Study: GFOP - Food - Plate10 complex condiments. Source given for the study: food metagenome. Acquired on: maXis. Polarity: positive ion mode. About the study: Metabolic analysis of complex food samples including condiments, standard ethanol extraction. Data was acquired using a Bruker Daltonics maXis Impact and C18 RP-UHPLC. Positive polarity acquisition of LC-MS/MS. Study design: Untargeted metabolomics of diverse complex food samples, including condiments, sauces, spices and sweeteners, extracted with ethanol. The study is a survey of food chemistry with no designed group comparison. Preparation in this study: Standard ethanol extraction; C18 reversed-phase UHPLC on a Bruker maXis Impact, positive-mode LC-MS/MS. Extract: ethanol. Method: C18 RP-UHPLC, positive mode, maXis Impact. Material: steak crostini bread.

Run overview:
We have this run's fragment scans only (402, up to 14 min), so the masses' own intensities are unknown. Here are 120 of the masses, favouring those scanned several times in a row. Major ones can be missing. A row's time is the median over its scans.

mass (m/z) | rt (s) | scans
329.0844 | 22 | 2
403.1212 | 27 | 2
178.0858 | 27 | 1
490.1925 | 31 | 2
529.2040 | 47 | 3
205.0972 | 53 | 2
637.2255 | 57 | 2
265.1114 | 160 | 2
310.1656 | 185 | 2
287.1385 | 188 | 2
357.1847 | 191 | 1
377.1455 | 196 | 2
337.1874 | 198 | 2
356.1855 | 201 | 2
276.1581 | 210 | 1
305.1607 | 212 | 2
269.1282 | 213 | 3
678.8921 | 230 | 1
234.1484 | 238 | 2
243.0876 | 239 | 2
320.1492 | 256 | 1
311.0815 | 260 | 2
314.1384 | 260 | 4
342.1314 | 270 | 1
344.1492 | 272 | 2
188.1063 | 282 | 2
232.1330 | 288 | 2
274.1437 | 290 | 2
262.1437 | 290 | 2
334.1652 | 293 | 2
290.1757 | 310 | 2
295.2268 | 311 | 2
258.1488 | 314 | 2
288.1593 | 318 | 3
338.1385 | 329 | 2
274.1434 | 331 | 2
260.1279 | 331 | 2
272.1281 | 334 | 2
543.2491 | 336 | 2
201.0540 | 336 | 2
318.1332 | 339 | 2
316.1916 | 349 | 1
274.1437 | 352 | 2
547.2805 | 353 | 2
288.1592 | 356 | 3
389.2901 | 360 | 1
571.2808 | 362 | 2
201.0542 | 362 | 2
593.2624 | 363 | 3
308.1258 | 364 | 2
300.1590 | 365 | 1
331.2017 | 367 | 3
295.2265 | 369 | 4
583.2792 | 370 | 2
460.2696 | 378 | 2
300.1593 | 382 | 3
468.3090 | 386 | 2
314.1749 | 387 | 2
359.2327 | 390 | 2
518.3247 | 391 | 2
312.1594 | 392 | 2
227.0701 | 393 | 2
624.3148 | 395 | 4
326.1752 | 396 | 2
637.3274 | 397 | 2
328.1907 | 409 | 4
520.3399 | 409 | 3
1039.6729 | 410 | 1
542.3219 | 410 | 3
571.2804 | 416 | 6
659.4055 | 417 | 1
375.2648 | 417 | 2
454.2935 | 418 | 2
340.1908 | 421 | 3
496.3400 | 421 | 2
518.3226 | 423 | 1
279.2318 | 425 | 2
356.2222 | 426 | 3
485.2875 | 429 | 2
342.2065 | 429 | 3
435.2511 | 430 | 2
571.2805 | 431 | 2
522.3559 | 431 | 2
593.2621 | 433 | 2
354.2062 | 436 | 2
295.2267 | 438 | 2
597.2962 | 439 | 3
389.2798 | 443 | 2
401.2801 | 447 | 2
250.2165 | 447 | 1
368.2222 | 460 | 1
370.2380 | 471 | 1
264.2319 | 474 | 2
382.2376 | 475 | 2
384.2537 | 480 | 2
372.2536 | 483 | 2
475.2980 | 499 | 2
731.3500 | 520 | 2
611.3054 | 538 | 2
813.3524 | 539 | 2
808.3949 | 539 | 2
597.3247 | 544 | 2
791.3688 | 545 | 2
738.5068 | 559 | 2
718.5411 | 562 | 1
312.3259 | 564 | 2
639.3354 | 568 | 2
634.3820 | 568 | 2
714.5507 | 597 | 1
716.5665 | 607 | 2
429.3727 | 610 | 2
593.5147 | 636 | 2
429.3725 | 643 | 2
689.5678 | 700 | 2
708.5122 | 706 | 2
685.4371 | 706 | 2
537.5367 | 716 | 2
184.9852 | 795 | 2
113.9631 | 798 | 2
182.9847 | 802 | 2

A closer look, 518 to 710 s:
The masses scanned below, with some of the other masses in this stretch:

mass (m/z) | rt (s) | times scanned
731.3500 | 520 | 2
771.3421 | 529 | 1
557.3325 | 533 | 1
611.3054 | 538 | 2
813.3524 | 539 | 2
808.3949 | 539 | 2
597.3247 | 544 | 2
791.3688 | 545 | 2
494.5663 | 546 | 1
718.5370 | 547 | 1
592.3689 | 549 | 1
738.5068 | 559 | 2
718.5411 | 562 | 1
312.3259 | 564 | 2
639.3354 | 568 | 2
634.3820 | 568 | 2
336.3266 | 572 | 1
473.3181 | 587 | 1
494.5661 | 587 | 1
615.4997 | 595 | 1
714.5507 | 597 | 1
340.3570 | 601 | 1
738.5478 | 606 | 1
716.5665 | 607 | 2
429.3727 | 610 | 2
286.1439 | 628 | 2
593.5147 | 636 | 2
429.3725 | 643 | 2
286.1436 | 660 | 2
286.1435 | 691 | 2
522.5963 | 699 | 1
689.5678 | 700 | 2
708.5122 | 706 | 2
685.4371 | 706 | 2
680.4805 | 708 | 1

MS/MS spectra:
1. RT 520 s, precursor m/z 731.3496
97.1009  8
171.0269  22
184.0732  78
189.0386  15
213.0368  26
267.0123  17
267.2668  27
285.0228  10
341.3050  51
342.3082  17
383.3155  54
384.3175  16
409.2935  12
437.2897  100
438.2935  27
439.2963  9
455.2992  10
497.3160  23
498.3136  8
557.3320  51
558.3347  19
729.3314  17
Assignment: By mass alone: 97.1009 C7H13+. Formula: undetermined. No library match.

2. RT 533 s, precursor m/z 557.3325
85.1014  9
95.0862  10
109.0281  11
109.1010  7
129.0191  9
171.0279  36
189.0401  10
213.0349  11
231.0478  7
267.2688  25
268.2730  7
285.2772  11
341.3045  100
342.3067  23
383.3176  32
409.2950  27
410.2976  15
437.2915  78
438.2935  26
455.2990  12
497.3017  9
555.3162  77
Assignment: Likely formula C29H48O10 ([M+H]+, ion C29H49O10+).

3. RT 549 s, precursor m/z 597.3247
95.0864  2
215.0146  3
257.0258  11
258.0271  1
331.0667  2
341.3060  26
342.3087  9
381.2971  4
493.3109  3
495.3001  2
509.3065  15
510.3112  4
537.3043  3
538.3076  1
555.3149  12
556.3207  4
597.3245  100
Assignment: Likely formula C29H50O11 ([M+Na]+, ion C29H50NaO11+). Confidence 0.97. Likely class: Carboxylic acids and derivatives.
Peak formulas, by exact mass:
  257.0258 C8H10NaO8+
  331.0667 C13H15O10+
  493.3109 C26H46NaO7+
  509.3065 C26H46NaO8+ (loss of C3H4O3)
  597.3245 C29H50NaO11+ precursor
Ranked candidates for C29H50O11 [M+Na]+:
  CCCCCCCCCCCCCCCCCC(=O)OCC(O)COC(=O)C(OC(C)=O)C(OC(C)=O)C(=O)O, p=0.27
  CCCCCCCCCCCCCCCCCC(=O)OCC(O)COC(=O)C(OC(C)=O)C(OCC=O)C(=O)O, p=0.10
  CCCCCCCCCCCCCCCCCC(=O)OCC(CO)OC(=O)C(OC(C)=O)C(OC(C)=O)C(=O)O, p=0.06
  other, p=0.57

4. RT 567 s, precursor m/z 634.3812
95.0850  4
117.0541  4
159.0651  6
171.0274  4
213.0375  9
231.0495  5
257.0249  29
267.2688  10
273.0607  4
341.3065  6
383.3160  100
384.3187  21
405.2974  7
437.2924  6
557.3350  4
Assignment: Likely formula C31H52O12 ([M+NH4]+, ion C31H56NO12+). Confidence 0.82.
Peak formulas, by exact mass:
  159.0651 C7H11O4+
  171.0274 C7H7O5+
  231.0495 C9H11O7+
  267.2688 C18H35O+
  273.0607 C11H13O8+
  383.3160 C23H43O4+
  405.2974 C25H41O4+
Ranked candidates for C31H52O12 [M+NH4]+:
  CCCCCCCCCCCCCCCCCC(=O)OCC(COC(=O)C(OC(C)=O)C(OC(C)=O)C(=O)O)OC(C)=O, p=0.45
  CCCCCCCCCCCCCCCCCC(=O)OCC(COC(C)=O)OC(=O)C(OC(C)=O)C(OC(C)=O)C(=O)O (in silico), p=0.03
  other, p=0.52

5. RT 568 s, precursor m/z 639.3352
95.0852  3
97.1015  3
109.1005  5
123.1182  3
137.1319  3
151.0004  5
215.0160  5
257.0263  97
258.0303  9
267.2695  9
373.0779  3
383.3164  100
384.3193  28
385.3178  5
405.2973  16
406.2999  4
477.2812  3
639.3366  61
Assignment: Appears at about the same time as scan 4, and the two masses fit one molecule, C31H52O12, as [M+NH4]+ there and [M+Na]+ here. Tentatively CCCCCCCCCCCCCCCCCC(=O)OCC(COC(=O)C(OC(C)=O)C(OC(C)=O)C(=O)O)OC(C)=O or a related isomer (C31H52O12, [M+Na]+). Confidence 0.63. Likely class: Carboxylic acids and derivatives.
Peak formulas, by exact mass:
  109.1005 C8H13+
  151.0004 C5H4NaO4+
  215.0160 C6H8NaO7+
  257.0263 C8H10NaO8+
  383.3164 C23H43O4+
  639.3366 C31H52NaO12+ precursor

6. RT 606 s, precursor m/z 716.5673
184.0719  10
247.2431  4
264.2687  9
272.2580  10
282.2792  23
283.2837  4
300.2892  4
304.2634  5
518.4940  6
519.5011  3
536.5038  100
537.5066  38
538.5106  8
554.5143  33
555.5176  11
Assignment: Likely formula C40H77NO9 ([M+H]+, ion C40H78NO9+). Confidence 0.99. Likely class: Sphingolipids.
Peak formulas, by exact mass:
  264.2687 C18H34N+
  272.2580 C16H34NO2+
  282.2792 C18H36NO+
  300.2892 C18H38NO2+
  304.2634 C20H34NO+
  518.4940 C34H64NO2+
  536.5038 C34H66NO3+
  554.5143 C34H68NO4+

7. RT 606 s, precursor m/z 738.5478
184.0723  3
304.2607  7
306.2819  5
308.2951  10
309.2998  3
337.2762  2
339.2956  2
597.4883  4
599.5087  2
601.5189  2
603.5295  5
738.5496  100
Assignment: Elutes with scan 6, and together they fit one molecule, C40H77NO9, as [M+H]+ there and [M+Na]+ here. Lipid HexCer 34:1;O3 (C40H77NO9, [M+Na]+); chains and positions are not fixed. This ion alone may not settle the call. Confidence 0.92.
Peak formulas, by exact mass:
  304.2607 C18H35NNaO+
  308.2951 C20H38NO+
  337.2762 C24H35N+•
  597.4883 C39H65O4+
  601.5189 C39H69O4+
  603.5295 C37H72NaO4+
  738.5496 C40H77NNaO9+ precursor

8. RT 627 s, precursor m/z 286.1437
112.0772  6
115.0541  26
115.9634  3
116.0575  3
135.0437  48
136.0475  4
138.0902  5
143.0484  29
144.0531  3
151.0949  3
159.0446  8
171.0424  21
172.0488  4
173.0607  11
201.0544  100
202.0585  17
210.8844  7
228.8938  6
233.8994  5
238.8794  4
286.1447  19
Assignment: The ion is C17H20NO3+. Confidence 0.98. Likely class: Benzodioxoles. A better scan would help confirm this.
Peak formulas, by exact mass:
  115.0541 C9H7+
  135.0437 C8H7O2+
  138.0902 C8H12NO+
  143.0484 C10H7O+
  159.0446 C10H7O2+
  201.0544 C12H9O3+ (loss of C5H11N)
  286.1447 C17H20NO3+ precursor

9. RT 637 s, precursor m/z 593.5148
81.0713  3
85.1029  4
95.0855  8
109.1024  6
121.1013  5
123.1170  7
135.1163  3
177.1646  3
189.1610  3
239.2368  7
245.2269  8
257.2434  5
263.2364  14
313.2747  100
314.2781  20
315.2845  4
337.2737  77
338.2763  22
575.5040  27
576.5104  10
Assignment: The ion is C37H69O5+.

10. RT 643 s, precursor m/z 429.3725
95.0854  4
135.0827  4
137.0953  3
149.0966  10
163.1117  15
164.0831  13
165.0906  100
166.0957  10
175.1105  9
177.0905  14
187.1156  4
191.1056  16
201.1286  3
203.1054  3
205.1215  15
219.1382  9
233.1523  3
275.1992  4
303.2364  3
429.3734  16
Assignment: Likely formula C29H48O2 ([M+H]+, ion C29H49O2+). Confidence 0.73. Likely class: Prenol lipids.
Peak formulas, by exact mass:
  95.0854 C7H11+
  149.0966 C10H13O+
  163.1117 C11H15O+
  164.0831 C10H12O2+•
  165.0906 C10H13O2+
  175.1105 C12H15O+
  177.0905 C11H13O2+
  191.1056 C12H15O2+
  205.1215 C13H17O2+
  219.1382 C14H19O2+
  429.3734 C29H49O2+ precursor

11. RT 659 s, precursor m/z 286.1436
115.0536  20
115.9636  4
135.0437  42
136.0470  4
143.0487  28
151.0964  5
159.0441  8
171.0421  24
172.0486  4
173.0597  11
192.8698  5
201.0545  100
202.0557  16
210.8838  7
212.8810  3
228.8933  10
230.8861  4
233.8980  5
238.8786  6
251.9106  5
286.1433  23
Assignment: The ion is C17H20NO3+. Confidence 0.98. Likely class: Benzodioxoles. A better scan would help confirm this.
Peak formulas, by exact mass:
  115.0536 C9H7+
  135.0437 C8H7O2+
  143.0487 C10H7O+
  159.0441 C10H7O2+
  173.0597 C11H9O2+
  201.0545 C12H9O3+ (loss of C5H11N)
  286.1433 C17H20NO3+ precursor

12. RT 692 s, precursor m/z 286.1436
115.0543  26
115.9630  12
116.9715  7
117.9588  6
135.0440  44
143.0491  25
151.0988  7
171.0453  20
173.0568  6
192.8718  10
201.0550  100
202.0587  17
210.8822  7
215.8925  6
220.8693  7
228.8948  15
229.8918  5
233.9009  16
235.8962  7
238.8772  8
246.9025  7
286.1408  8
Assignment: The ion is C17H20NO3+. Confidence 0.98. Likely class: Benzodioxoles. A better scan would help confirm this.
Peak formulas, by exact mass:
  115.0543 C9H7+
  135.0440 C8H7O2+
  143.0491 C10H7O+
  201.0550 C12H9O3+ (loss of C5H11N)
  286.1408 C17H20NO3+ precursor

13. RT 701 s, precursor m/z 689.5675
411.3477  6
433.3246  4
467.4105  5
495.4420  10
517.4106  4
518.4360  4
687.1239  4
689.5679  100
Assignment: Tentative composition C41H78NaO6+.

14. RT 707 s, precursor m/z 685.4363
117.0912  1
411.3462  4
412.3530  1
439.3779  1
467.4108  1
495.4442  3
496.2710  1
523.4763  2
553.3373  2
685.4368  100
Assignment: Tentative composition C42H63NaO4P+. This ion alone may not settle the call.

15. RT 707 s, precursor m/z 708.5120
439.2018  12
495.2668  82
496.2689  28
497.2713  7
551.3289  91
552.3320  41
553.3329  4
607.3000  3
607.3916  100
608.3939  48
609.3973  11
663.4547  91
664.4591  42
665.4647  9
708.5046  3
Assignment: Precursor loses C2H7N to 663.4547. Tentative formulas, best first: C44H71NO4P+ 0.15. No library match.

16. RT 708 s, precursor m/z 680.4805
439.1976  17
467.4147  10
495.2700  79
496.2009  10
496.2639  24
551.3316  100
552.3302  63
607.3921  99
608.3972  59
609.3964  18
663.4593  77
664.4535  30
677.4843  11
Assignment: Tentative composition C42H67NO4P+. A better scan would help confirm this.

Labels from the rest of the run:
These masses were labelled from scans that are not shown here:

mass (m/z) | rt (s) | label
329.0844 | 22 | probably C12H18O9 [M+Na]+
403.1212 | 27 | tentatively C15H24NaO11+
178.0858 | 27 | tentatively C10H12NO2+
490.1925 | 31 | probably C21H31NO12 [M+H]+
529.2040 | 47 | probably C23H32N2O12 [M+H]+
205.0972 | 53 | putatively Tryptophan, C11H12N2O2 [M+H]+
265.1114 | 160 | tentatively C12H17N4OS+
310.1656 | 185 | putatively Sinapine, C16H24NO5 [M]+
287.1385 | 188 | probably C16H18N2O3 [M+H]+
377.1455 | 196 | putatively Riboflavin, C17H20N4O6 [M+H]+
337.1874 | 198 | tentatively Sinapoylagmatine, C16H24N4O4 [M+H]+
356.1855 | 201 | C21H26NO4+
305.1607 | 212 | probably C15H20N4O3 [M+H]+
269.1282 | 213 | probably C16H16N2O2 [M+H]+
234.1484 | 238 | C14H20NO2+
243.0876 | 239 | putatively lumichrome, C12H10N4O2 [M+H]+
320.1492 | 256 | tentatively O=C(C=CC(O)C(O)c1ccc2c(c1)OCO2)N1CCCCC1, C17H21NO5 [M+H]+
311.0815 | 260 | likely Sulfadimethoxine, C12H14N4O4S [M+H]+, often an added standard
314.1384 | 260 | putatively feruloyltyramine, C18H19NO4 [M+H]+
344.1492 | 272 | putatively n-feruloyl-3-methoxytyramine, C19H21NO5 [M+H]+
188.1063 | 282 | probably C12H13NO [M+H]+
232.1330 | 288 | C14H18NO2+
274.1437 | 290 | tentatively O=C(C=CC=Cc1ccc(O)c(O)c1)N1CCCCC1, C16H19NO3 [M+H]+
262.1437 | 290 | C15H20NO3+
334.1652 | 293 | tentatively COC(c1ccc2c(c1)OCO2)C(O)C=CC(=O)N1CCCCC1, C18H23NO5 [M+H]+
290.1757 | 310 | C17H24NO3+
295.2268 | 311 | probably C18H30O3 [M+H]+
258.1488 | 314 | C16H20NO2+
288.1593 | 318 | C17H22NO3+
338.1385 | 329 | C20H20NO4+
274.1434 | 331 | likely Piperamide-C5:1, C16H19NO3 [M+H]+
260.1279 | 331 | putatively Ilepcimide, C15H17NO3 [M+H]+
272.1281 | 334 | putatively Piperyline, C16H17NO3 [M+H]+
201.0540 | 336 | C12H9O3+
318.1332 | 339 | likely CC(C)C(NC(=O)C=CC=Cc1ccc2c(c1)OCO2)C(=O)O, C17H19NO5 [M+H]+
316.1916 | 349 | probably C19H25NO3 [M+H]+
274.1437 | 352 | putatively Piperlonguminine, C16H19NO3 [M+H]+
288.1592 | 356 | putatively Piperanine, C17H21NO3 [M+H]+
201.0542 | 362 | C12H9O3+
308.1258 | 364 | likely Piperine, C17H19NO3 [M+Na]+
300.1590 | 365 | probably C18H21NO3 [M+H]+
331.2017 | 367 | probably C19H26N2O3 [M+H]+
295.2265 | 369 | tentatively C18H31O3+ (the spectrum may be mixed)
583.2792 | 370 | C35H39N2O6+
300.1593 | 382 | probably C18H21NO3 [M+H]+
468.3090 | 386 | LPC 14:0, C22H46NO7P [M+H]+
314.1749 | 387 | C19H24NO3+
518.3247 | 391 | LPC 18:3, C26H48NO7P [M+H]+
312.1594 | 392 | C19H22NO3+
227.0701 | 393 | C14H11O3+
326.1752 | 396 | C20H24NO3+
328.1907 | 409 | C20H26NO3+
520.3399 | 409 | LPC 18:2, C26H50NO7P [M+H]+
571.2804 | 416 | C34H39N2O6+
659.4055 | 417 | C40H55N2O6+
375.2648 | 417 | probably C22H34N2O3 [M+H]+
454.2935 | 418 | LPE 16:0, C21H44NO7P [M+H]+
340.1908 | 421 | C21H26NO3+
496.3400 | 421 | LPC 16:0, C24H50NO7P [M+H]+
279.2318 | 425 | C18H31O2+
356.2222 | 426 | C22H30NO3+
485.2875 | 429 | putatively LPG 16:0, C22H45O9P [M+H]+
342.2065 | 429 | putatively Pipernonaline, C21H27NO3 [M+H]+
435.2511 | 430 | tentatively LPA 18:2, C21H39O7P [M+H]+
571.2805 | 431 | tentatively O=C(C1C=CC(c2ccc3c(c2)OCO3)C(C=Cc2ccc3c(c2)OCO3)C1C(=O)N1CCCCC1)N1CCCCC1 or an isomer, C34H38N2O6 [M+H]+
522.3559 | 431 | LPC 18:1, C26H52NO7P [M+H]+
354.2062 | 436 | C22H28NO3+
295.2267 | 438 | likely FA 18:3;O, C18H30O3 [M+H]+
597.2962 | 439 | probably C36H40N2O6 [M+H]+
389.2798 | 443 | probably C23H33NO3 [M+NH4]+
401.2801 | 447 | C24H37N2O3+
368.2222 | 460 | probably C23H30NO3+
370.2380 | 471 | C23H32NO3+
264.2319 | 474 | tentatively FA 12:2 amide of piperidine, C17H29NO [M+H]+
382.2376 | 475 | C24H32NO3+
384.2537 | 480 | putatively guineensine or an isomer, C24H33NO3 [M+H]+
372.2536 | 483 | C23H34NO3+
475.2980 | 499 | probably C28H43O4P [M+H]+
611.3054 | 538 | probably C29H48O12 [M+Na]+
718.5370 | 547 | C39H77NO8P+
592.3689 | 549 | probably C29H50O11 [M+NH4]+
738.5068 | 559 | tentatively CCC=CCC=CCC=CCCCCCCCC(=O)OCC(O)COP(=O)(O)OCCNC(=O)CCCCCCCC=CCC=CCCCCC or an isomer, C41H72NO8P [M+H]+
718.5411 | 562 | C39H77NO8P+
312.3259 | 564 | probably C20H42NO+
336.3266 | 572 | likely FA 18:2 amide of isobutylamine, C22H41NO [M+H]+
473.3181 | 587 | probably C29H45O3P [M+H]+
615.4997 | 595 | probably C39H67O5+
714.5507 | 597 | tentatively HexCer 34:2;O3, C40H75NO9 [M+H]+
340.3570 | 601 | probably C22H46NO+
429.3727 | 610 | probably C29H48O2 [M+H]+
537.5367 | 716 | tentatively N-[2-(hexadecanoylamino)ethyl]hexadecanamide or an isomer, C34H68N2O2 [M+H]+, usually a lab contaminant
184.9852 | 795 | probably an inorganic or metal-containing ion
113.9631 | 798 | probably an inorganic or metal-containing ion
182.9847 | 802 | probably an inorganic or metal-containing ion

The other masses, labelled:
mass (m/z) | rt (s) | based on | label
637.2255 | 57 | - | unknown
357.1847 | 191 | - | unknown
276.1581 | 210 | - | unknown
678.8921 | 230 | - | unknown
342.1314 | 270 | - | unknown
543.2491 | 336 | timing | probably [2M+H]+ of the molecule that gives 272.1281 (putatively Piperyline)
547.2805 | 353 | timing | probably [2M+H]+ of the molecule that gives 274.1437 (putatively Piperlonguminine)
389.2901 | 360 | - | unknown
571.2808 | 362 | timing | probably [2M+H]+ of the molecule that gives 308.1258 (likely Piperine)
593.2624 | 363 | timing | probably [2M+Na]+ of the molecule that gives 308.1258 (likely Piperine)
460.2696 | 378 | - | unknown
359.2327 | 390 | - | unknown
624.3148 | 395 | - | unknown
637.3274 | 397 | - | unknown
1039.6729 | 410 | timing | probably [2M+H]+ of the molecule that gives 520.3399 (LPC 18:2)
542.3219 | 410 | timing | probably [M+Na]+ of the molecule that gives 520.3399 (LPC 18:2)
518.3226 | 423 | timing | probably [M+Na]+ of the molecule that gives 496.3400 (LPC 16:0)
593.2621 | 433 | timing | probably [M+Na]+ of the molecule that gives 571.2805 (C34H38N2O6)
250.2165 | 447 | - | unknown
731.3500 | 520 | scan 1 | unknown
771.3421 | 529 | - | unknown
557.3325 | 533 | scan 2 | probably C29H48O10 [M+H]+
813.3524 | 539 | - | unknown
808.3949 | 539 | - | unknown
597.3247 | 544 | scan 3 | probably C29H50O11 [M+Na]+
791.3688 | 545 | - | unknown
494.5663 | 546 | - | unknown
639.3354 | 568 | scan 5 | tentatively CCCCCCCCCCCCCCCCCC(=O)OCC(COC(=O)C(OC(C)=O)C(OC(C)=O)C(=O)O)OC(C)=O or an isomer, C31H52O12 [M+Na]+
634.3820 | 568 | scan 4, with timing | probably [M+NH4]+ of the molecule that gives 639.3354 (C31H52O12)
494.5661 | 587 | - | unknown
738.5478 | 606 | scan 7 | likely HexCer 34:1;O3, C40H77NO9 [M+Na]+
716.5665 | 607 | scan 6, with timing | probably [M+H]+ of the molecule that gives 738.5478 (likely HexCer 34:1;O3)
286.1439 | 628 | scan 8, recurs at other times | probably C17H20NO3+ (perhaps background, or a peak's tail)
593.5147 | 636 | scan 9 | probably C37H69O5+
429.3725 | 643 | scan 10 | probably C29H48O2 [M+H]+
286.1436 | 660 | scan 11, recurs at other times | probably C17H20NO3+ (perhaps background, or a peak's tail)
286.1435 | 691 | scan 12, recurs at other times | probably C17H20NO3+ (perhaps background, or a peak's tail)
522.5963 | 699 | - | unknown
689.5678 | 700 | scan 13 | tentatively C41H78NaO6+
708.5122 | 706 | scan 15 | unknown
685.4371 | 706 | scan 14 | tentatively C42H63NaO4P+
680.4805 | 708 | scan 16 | tentatively C42H67NO4P+

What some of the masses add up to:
- At 334 s, 2 masses probably come from one molecule, putatively Piperyline (C16H17NO3): 272.1281 [M+H]+ and 543.2491 [2M+H]+.
- At 352 s, 2 masses probably come from one molecule, putatively Piperlonguminine (C16H19NO3): 274.1437 [M+H]+ and 547.2805 [2M+H]+.
- At 364 s, 3 masses probably come from one molecule, likely Piperine (C17H19NO3): 308.1258 [M+Na]+, 571.2808 [2M+H]+ and 593.2624 [2M+Na]+.
- At 409 s, 3 masses probably come from one molecule, LPC 18:2 (C26H50NO7P): 520.3399 [M+H]+, 542.3219 [M+Na]+ and 1039.6729 [2M+H]+.
- At 421 s, 2 masses probably come from one molecule, LPC 16:0 (C24H50NO7P): 496.3400 [M+H]+ and 518.3226 [M+Na]+.
- At 431 s, 2 masses probably come from one molecule, tentatively O=C(C1C=CC(c2ccc3c(c2)OCO3)C(C=Cc2ccc3c(c2)OCO3)C1C(=O)N1CCCCC1)N1CCCCC1 or an isomer (C34H38N2O6): 571.2805 [M+H]+ and 593.2621 [M+Na]+.
- At 568 s, 2 masses probably come from one molecule, tentatively CCCCCCCCCCCCCCCCCC(=O)OCC(COC(=O)C(OC(C)=O)C(OC(C)=O)C(=O)O)OC(C)=O or an isomer (C31H52O12): 639.3354 [M+Na]+ and 634.3820 [M+NH4]+.
- At 606 s, 2 masses probably come from one molecule, likely HexCer 34:1;O3 (C40H77NO9): 738.5478 [M+Na]+ and 716.5665 [M+H]+.